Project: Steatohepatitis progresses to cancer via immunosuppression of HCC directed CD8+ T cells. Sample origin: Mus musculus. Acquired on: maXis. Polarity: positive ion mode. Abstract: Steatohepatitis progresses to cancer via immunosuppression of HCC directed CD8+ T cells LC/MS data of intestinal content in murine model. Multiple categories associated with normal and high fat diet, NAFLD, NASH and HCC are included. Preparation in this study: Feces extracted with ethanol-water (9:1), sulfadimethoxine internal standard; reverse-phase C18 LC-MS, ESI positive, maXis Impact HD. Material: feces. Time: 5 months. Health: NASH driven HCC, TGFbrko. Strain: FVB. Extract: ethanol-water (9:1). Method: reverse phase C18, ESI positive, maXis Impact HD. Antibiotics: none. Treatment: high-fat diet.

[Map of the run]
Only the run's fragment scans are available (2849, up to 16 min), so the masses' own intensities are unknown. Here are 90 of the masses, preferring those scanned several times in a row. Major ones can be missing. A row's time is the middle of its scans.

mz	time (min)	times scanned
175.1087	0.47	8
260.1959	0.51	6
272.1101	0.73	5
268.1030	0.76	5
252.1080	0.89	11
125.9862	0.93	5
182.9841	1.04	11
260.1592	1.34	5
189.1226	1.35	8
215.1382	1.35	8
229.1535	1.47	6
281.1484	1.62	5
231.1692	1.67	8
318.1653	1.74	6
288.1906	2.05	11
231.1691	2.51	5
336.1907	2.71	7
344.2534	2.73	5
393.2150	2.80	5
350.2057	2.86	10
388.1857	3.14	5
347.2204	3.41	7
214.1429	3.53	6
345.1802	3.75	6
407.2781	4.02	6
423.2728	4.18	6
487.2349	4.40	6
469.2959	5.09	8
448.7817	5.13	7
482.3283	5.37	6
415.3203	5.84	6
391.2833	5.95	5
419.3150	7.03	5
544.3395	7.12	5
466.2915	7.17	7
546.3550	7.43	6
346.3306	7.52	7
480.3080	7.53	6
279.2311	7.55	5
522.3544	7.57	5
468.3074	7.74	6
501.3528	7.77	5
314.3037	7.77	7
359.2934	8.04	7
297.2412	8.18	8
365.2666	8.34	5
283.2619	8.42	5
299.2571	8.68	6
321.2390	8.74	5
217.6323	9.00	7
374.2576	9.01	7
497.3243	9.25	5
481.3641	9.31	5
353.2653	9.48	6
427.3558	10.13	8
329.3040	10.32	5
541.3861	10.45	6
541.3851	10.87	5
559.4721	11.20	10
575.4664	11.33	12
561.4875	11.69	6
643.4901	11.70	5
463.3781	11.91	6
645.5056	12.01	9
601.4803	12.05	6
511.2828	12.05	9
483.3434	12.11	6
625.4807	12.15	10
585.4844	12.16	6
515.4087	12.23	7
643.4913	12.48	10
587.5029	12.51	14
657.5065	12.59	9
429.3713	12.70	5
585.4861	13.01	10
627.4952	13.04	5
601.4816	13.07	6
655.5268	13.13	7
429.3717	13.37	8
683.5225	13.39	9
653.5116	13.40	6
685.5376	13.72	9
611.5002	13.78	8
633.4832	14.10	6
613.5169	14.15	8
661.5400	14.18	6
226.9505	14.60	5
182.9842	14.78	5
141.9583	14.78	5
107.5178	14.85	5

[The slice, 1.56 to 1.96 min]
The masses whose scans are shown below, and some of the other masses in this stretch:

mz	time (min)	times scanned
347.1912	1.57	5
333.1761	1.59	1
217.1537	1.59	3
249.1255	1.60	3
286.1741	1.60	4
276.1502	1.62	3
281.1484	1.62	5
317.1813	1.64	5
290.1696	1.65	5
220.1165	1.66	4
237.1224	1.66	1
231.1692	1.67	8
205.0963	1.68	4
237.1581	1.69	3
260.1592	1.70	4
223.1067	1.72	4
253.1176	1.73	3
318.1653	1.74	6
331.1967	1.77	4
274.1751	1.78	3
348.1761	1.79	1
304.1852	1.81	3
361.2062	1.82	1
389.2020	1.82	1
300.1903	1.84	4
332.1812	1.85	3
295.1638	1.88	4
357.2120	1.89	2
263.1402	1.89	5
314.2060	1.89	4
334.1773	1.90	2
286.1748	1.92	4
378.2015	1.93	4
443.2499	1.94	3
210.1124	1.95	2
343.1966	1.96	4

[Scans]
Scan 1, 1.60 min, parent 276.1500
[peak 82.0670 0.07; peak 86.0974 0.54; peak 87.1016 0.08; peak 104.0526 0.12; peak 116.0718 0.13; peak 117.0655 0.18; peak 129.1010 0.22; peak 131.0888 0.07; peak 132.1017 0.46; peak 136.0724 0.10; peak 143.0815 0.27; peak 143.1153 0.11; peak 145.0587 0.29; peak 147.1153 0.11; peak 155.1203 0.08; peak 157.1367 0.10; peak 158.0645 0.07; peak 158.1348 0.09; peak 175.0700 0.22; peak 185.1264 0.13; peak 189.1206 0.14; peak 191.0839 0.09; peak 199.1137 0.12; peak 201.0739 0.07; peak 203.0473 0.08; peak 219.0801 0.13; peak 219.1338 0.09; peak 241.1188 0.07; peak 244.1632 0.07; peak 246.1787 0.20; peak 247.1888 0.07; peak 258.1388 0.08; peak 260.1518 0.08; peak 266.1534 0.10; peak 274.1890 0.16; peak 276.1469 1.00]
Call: Low-mass fragments fit 143.0815 C6H11N2O2+, 117.0655 C4H9N2O2+, 86.0974 C5H12N+.

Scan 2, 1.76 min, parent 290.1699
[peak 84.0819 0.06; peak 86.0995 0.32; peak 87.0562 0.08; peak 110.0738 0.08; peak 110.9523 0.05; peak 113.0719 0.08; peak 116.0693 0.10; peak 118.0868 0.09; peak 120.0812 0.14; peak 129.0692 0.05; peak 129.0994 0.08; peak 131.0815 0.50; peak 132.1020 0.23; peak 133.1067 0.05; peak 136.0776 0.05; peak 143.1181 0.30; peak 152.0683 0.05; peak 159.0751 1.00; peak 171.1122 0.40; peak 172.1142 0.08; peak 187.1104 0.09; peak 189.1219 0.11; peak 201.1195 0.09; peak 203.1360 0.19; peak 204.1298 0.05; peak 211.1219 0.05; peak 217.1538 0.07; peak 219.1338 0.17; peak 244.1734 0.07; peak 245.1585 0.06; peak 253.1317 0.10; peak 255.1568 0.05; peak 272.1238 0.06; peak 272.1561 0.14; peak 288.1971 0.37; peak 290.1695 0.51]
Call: Composition C12H24N3O5+; not identified further. A better scan would help confirm this.

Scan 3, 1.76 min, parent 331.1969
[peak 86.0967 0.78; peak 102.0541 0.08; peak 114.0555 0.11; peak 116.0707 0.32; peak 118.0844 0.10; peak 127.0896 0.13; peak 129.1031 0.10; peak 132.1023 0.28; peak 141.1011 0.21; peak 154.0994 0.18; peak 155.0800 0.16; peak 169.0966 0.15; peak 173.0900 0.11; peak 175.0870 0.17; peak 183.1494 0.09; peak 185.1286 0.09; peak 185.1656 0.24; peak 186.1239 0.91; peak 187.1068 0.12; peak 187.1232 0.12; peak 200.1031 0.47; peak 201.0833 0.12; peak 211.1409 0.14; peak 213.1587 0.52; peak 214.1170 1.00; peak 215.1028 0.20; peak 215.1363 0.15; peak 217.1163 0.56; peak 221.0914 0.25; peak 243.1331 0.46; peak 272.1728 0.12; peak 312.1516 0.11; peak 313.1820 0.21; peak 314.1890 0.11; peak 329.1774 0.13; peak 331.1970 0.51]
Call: C14H27N4O5+; most likely C14H26N4O5 as [M+H]+. No structure assigned.
Peaks:
m/z 86.0967 C5H12N+
m/z 102.0541 C4H8NO2+
m/z 114.0555 C5H8NO2+
m/z 116.0707 C5H10NO2+
m/z 129.1031 C6H13N2O+
m/z 132.1023 C6H14NO2+
m/z 169.0966 C8H13N2O2+
m/z 175.0870 C10H11N2O+
m/z 183.1494 C10H19N2O+
m/z 185.1286 C9H17N2O2+
m/z 185.1656 C10H21N2O+
m/z 186.1239 C8H16N3O2+
m/z 187.1068 C8H15N2O3+
m/z 187.1232 C12H15N2+
m/z 200.1031 C8H14N3O3+
m/z 211.1409 C6H19N4O4+
m/z 213.1587 C11H21N2O2+
m/z 215.1028 C9H15N2O4+
m/z 221.0914 C11H13N2O3+
m/z 243.1331 C11H19N2O4+ (loss of C3H8N2O)
m/z 331.1970 C14H27N4O5+ precursor

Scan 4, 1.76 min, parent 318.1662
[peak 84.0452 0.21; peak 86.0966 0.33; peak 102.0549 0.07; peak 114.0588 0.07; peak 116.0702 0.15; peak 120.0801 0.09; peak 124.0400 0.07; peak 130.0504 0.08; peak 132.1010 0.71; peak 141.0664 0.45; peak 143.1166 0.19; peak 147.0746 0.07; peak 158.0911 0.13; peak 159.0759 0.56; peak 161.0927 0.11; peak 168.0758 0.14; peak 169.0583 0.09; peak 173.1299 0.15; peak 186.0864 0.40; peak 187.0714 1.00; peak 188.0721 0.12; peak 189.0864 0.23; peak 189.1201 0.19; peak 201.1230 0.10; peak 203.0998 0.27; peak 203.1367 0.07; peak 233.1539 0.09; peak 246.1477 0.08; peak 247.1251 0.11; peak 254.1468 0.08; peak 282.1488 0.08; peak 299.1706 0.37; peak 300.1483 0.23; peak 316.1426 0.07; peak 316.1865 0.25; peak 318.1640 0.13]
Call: C13H24N3O6+; most likely C13H23N3O6 as [M+H]+. No structure assigned. A better scan would help confirm this.
Peaks:
m/z 84.0452 C4H6NO+
m/z 86.0966 C5H12N+
m/z 102.0549 C4H8NO2+
m/z 116.0702 C5H10NO2+
m/z 120.0801 C8H10N+
m/z 124.0400 C6H6NO2+
m/z 130.0504 C5H8NO3+
m/z 132.1010 C6H14NO2+
m/z 141.0664 C6H9N2O2+
m/z 159.0759 C6H11N2O3+
m/z 161.0927 C6H13N2O3+
m/z 168.0758 C7H10N3O2+
m/z 186.0864 C7H12N3O3+
m/z 187.0714 C7H11N2O4+
m/z 189.0864 C7H13N2O4+
m/z 201.1230 C9H17N2O3+
m/z 318.1640 C13H24N3O6+ precursor

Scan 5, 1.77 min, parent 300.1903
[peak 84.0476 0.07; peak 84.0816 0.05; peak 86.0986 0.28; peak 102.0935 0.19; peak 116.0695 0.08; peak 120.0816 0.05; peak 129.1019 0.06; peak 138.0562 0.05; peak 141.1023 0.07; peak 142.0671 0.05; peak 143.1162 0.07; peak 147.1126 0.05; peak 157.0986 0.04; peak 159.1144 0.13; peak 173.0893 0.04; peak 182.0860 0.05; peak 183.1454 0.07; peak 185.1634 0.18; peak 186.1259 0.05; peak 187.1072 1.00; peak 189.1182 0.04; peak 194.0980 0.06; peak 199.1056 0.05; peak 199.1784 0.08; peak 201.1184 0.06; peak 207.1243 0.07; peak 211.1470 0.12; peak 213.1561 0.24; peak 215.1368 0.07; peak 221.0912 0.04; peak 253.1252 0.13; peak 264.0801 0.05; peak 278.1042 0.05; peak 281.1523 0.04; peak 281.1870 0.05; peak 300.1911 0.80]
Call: Composition C14H26N3O4+; not identified further. A better scan would help confirm this.

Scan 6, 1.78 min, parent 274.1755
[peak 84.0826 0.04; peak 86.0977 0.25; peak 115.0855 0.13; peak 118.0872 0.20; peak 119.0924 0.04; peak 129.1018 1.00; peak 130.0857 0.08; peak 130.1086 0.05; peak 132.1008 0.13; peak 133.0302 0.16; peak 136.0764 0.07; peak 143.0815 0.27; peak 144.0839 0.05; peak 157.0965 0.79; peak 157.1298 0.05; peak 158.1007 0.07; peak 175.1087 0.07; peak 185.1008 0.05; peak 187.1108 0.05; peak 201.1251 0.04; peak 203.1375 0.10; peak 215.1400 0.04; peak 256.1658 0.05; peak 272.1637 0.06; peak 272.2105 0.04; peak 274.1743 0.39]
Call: C12H24N3O4+; most likely C12H23N3O4 as [M+H]+. No structure assigned. A better scan would help confirm this.
Peaks:
m/z 118.0872 C5H12NO2+
m/z 129.1018 C6H13N2O+
m/z 130.0857 C6H12NO2+
m/z 136.0764 C8H10NO+
m/z 143.0815 C6H11N2O2+
m/z 157.0965 C7H13N2O2+
m/z 175.1087 C7H15N2O3+ (loss of C5H9NO)
m/z 215.1400 C10H19N2O3+ (loss of C2H5NO)
m/z 256.1658 C12H22N3O3+ (loss of H2O)
m/z 274.1743 C12H24N3O4+ precursor
Candidates for C12H23N3O4 [M+H]+, with the chance of each:
Ala-Ala-Leu, CC(C)CC(NC(=O)C(C)NC(=O)C(C)N)C(=O)O, p=31%
Ala-Ala-Ile, CCC(C)C(NC(=O)C(C)NC(=O)C(C)N)C(=O)O, p=6%
not listed, p=63%

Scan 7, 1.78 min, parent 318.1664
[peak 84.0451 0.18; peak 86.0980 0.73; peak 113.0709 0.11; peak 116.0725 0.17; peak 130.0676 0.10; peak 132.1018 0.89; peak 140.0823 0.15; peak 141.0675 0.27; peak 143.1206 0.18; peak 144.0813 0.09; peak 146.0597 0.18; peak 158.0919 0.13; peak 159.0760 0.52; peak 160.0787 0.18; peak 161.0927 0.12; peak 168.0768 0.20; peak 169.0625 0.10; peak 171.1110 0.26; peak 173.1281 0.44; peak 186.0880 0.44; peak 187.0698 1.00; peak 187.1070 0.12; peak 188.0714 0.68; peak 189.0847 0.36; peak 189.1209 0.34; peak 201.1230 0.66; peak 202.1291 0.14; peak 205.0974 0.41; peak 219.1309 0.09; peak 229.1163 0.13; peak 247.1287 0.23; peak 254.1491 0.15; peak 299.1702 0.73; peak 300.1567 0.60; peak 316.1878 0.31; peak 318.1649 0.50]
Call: C13H24N3O6+; most likely C13H23N3O6 as [M+H]+. No structure assigned.
Peaks:
m/z 84.0451 C4H6NO+
m/z 113.0709 C5H9N2O+
m/z 132.1018 C6H14NO2+
m/z 140.0823 C6H10N3O+
m/z 144.0813 C10H10N+
m/z 146.0597 C9H8NO+
m/z 158.0919 C6H12N3O2+
m/z 159.0760 C6H11N2O3+
m/z 161.0927 C6H13N2O3+
m/z 168.0768 C7H10N3O2+
m/z 173.1281 C8H17N2O2+
m/z 186.0880 C7H12N3O3+
m/z 187.1070 C8H15N2O3+
m/z 188.0714 C11H10NO2+
m/z 201.1230 C9H17N2O3+
m/z 205.0974 C11H13N2O2+
m/z 247.1287 C10H19N2O5+ (loss of C3H5NO)
m/z 254.1491 C12H20N3O3+ (loss of CH2O2 + H2O)
m/z 300.1567 C13H22N3O5+ (loss of H2O)
m/z 318.1649 C13H24N3O6+ precursor

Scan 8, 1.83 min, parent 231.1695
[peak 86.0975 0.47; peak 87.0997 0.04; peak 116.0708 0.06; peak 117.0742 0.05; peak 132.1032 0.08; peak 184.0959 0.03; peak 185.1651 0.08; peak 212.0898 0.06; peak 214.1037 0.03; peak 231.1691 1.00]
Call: Composition C11H23N2O3+; not identified further. A better scan would help confirm this.

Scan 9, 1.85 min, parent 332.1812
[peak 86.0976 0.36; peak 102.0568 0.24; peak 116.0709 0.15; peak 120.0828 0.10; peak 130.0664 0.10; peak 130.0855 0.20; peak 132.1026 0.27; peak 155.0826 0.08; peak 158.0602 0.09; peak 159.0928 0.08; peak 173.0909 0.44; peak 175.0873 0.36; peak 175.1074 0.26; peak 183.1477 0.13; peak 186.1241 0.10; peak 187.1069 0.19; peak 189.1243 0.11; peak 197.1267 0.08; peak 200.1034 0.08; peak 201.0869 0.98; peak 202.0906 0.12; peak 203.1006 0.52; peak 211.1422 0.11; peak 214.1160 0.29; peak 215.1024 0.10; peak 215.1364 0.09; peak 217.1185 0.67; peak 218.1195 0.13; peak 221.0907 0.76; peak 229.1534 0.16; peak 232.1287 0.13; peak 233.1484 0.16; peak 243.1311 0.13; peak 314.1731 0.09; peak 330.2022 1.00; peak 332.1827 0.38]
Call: C14H26N3O6+; most likely C14H25N3O6 as [M+H]+. No structure assigned.
Peaks:
m/z 116.0709 C5H10NO2+
m/z 130.0855 C6H12NO2+
m/z 132.1026 C6H14NO2+
m/z 155.0826 C7H11N2O2+
m/z 158.0602 C10H8NO+
m/z 175.0873 C10H11N2O+
m/z 175.1074 C7H15N2O3+
m/z 186.1241 C8H16N3O2+
m/z 187.1069 C8H15N2O3+
m/z 189.1243 C8H17N2O3+
m/z 200.1034 C8H14N3O3+
m/z 201.0869 C8H13N2O4+
m/z 215.1024 C9H15N2O4+
m/z 217.1185 C9H17N2O4+
m/z 229.1534 C11H21N2O3+
m/z 232.1287 C9H18N3O4+
m/z 233.1484 C10H21N2O4+ (loss of C4H5NO2)
m/z 314.1731 C14H24N3O5+ (loss of H2O)
m/z 332.1827 C14H26N3O6+ precursor

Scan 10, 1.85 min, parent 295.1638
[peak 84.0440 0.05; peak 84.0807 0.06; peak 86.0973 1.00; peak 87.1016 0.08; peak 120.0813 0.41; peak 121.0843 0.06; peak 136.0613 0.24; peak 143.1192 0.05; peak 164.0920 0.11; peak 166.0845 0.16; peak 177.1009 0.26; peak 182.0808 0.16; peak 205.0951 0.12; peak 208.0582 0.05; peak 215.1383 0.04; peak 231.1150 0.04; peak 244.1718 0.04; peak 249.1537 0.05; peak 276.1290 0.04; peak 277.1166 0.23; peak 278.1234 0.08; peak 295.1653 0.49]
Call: C15H23N2O4+; most likely C15H22N2O4 as [M+H]+. No structure assigned. A better scan would help confirm this.
Peaks:
m/z 84.0440 C4H6NO+
m/z 84.0807 C5H10N+
m/z 86.0973 C5H12N+
m/z 120.0813 C8H10N+
m/z 136.0613 C4H10NO4+
m/z 164.0920 C6H14NO4+
m/z 182.0808 C9H12NO3+
m/z 215.1383 C10H19N2O3+ (loss of C5H4O)
m/z 295.1653 C15H23N2O4+ precursor
Candidates for C15H22N2O4 [M+H]+, with the chance of each:
H-Leu-Tyr-OH, CC(C)CC(N)C(=O)NC(Cc1ccc(O)cc1)C(=O)O, p=11%
Ile-Tyr, CCC(C)C(N)C(=O)NC(Cc1ccc(O)cc1)C(=O)O, p=7%
not listed, p=82%

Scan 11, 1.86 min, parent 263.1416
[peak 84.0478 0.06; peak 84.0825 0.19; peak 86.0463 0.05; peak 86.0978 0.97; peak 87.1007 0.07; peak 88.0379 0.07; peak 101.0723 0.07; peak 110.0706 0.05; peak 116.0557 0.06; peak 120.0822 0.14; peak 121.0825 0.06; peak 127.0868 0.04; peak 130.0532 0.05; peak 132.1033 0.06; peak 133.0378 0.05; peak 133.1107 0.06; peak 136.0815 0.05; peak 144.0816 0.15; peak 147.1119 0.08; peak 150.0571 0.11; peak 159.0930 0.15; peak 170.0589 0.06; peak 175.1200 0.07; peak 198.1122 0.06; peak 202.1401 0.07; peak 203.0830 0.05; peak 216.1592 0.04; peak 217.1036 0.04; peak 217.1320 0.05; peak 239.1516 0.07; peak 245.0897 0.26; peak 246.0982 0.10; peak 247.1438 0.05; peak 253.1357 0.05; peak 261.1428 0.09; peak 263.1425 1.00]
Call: Composition C11H23N2O3S+; not identified further. A better scan would help confirm this.

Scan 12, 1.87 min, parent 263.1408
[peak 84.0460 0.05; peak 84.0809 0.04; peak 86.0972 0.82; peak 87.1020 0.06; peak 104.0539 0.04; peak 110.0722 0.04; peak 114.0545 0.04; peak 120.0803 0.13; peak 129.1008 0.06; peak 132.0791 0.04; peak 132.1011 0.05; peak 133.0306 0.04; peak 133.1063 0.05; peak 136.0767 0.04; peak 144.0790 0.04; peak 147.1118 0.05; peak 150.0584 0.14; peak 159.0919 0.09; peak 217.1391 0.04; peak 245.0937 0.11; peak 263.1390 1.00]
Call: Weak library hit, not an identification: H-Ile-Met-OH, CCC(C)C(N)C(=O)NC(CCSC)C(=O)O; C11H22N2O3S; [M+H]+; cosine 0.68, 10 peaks. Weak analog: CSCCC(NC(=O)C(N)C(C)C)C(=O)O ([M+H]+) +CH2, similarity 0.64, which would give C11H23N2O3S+. Candidate ion formulas, none certain: C11H23N2O3S+ 0.74. Top candidate: [M+H]+ of C11H22N2O3S. Assuming C11H23N2O3S+: assigned ions: 159.0919 C10H11N2+, 150.0584 C5H12NO2S+, 136.0767 C8H10NO+, 132.1011 C6H14NO2+, 120.0803 C8H10N+, 114.0545 C5H8NO2+, 86.0972 C5H12N+, 84.0809 C5H10N+.

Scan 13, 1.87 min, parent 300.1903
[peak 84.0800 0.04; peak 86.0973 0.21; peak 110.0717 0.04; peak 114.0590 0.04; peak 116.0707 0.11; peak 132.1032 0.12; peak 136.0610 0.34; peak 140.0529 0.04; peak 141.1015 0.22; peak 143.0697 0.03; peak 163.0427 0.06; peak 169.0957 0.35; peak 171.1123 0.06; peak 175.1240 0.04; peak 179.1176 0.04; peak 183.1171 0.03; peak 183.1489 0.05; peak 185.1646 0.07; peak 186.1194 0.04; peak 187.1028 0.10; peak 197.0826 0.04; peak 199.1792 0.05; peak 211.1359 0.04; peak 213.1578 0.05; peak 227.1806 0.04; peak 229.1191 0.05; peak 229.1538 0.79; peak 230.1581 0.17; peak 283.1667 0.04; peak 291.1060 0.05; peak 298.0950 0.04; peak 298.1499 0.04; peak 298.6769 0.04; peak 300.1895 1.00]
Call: Low-mass fragments fit 116.0707 C5H10NO2+, 86.0973 C5H12N+.

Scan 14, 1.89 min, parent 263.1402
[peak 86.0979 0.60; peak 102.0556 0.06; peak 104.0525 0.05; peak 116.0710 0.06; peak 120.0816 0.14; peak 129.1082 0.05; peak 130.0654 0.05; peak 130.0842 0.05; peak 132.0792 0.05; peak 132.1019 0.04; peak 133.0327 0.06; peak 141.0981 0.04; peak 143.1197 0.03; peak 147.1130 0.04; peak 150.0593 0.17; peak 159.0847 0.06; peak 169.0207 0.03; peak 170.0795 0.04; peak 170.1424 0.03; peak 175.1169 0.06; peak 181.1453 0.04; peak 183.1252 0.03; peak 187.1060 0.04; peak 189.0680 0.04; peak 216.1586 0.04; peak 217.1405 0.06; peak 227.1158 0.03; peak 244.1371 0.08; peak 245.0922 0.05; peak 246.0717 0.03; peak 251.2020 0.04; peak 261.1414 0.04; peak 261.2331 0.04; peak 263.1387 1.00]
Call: Low-mass fragments fit 130.0654 C9H8N+, 120.0816 C8H10N+, 116.0710 C5H10NO2+, 102.0556 C4H8NO2+.

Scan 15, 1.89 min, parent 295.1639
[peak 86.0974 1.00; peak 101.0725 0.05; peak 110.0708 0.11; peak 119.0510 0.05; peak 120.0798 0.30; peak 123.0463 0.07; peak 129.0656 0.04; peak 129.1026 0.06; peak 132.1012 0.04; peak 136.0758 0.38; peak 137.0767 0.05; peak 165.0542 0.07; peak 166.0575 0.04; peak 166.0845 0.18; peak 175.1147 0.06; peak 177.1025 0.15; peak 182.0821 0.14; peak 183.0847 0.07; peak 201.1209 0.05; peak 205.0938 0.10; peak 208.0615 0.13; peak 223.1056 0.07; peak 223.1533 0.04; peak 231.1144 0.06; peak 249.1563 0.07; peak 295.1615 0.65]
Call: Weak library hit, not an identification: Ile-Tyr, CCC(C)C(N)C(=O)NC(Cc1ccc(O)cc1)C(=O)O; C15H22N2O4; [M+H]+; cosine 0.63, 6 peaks. Candidate ion formulas, none certain: C15H23N2O4+ 0.87. Top candidate: [M+H]+ of C15H22N2O4. Assuming C15H23N2O4+: peaks explained: 208.0615 C10H10NO4+, 182.0821 C9H12NO3+, 177.1025 C10H13N2O+, 165.0542 C9H9O3+, 136.0758 C8H10NO+, 132.1012 C6H14NO2+, 129.1026 C6H13N2O+, 129.0656 C5H9N2O2+, 86.0974 C5H12N+.

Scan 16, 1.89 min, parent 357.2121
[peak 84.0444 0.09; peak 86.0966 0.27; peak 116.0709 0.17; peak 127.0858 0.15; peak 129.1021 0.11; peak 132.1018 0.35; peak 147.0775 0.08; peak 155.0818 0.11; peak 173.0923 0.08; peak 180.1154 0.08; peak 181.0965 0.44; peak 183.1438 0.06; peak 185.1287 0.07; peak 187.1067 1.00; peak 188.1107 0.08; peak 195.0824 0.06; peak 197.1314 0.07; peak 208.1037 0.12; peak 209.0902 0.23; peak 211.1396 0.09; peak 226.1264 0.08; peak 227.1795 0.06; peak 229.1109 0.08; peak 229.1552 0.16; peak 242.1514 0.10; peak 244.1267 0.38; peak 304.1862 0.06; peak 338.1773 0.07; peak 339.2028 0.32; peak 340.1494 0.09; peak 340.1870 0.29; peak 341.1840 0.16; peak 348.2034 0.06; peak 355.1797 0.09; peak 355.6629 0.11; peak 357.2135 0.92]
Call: Best ion formula, uncertain: C16H29N4O5+.
Peaks:
m/z 84.0444 C4H6NO+
m/z 86.0966 C5H12N+
m/z 116.0709 C5H10NO2+
m/z 127.0858 C6H11N2O+
m/z 129.1021 C6H13N2O+
m/z 132.1018 C6H14NO2+
m/z 147.0775 C5H11N2O3+
m/z 155.0818 C7H11N2O2+
m/z 173.0923 C7H13N2O3+
m/z 181.0965 C9H13N2O2+
m/z 185.1287 C9H17N2O2+
m/z 187.1067 C8H15N2O3+
m/z 211.1396 C6H19N4O4+
m/z 229.1552 C11H21N2O3+
m/z 304.1862 C13H26N3O5+ (loss of C3H3N)
m/z 339.2028 C16H27N4O4+ (loss of H2O)
m/z 340.1870 C16H26N3O5+ (loss of NH3)
m/z 341.1840 C15H25N4O5+ (loss of CH4)
m/z 357.2135 C16H29N4O5+ precursor

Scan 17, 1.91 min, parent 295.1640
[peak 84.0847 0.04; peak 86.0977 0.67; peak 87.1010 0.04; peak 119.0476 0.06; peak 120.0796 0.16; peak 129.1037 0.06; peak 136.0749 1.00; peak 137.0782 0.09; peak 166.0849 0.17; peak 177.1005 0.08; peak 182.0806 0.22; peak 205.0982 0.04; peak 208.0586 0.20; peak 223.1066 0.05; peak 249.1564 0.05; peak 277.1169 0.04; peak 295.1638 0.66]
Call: C15H23N2O4+; most likely C15H22N2O4 as [M+H]+. No structure assigned. Likely class: Carboxylic acids and derivatives. A better scan would help confirm this.
Peaks:
m/z 136.0749 C8H10NO+
m/z 182.0806 C9H12NO3+
m/z 205.0982 C11H13N2O2+ (loss of C4H10O2)
m/z 223.1066 C11H15N2O3+ (loss of C4H8O)
m/z 295.1638 C15H23N2O4+ precursor
Candidates for C15H22N2O4 [M+H]+, with the chance of each:
H-Leu-Tyr-OH, CC(C)CC(N)C(=O)NC(Cc1ccc(O)cc1)C(=O)O, p=29%
H-Tyr-Leu-OH, CC(C)CC(NC(=O)C(N)Cc1ccc(O)cc1)C(=O)O, p=10%
H-Tyr-Ile-OH, CCC(C)C(NC(=O)C(N)Cc1ccc(O)cc1)C(=O)O, p=7%
CCCCC(NC(=O)C(N)Cc1ccc(O)cc1)C(=O)O, p=3%
not listed, p=51%

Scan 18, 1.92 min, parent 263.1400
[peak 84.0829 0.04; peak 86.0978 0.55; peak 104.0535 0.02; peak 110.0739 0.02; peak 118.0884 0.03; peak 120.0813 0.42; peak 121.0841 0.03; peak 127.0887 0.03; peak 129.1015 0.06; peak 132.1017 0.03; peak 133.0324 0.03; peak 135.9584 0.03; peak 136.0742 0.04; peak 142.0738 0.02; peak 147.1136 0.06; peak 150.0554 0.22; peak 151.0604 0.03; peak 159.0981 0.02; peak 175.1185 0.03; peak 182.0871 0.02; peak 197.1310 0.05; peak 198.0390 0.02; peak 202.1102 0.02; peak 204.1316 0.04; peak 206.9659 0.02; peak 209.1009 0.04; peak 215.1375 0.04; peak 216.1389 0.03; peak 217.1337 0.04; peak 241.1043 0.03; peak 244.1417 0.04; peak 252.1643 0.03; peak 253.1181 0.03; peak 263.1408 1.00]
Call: Best ion formula, uncertain: C14H19N2O3+. May be an in-source fragment.
Peaks:
m/z 120.0813 C8H10N+
m/z 129.1015 C6H13N2O+
m/z 132.1017 C6H14NO2+
m/z 147.1136 C6H15N2O2+
m/z 150.0554 C8H8NO2+
m/z 217.1337 C13H17N2O+ (loss of CH2O2)
m/z 263.1408 C14H19N2O3+ precursor

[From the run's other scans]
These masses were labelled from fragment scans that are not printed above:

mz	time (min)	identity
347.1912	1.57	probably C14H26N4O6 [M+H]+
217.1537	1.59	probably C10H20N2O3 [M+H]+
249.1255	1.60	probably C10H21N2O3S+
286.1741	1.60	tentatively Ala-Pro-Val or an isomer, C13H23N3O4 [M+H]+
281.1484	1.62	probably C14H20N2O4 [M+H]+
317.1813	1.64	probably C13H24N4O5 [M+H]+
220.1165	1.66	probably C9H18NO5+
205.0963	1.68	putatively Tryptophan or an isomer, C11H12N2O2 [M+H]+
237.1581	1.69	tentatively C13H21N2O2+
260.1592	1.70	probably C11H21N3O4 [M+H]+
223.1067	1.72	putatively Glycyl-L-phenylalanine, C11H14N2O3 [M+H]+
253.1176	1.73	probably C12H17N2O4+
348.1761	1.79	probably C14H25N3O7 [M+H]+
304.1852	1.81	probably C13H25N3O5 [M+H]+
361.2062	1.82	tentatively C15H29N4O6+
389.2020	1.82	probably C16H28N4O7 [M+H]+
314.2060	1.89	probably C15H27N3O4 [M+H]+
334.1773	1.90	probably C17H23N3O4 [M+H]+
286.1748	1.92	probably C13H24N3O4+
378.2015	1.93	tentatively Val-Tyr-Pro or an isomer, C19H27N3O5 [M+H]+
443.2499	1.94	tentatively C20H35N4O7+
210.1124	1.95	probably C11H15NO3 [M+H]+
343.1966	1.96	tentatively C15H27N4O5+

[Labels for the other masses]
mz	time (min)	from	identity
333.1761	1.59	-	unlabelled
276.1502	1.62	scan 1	unlabelled
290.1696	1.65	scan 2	probably C12H24N3O5+
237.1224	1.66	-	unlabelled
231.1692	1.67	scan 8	probably C11H23N2O3+
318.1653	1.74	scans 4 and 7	probably C13H23N3O6 [M+H]+
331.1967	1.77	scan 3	probably C14H26N4O5 [M+H]+
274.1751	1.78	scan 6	probably C12H23N3O4 [M+H]+
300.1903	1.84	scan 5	probably C14H26N3O4+
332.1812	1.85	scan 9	probably C14H25N3O6 [M+H]+
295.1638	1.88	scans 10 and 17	probably C15H22N2O4 [M+H]+
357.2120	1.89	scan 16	tentatively C16H29N4O5+
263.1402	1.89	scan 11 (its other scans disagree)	probably C11H23N2O3S+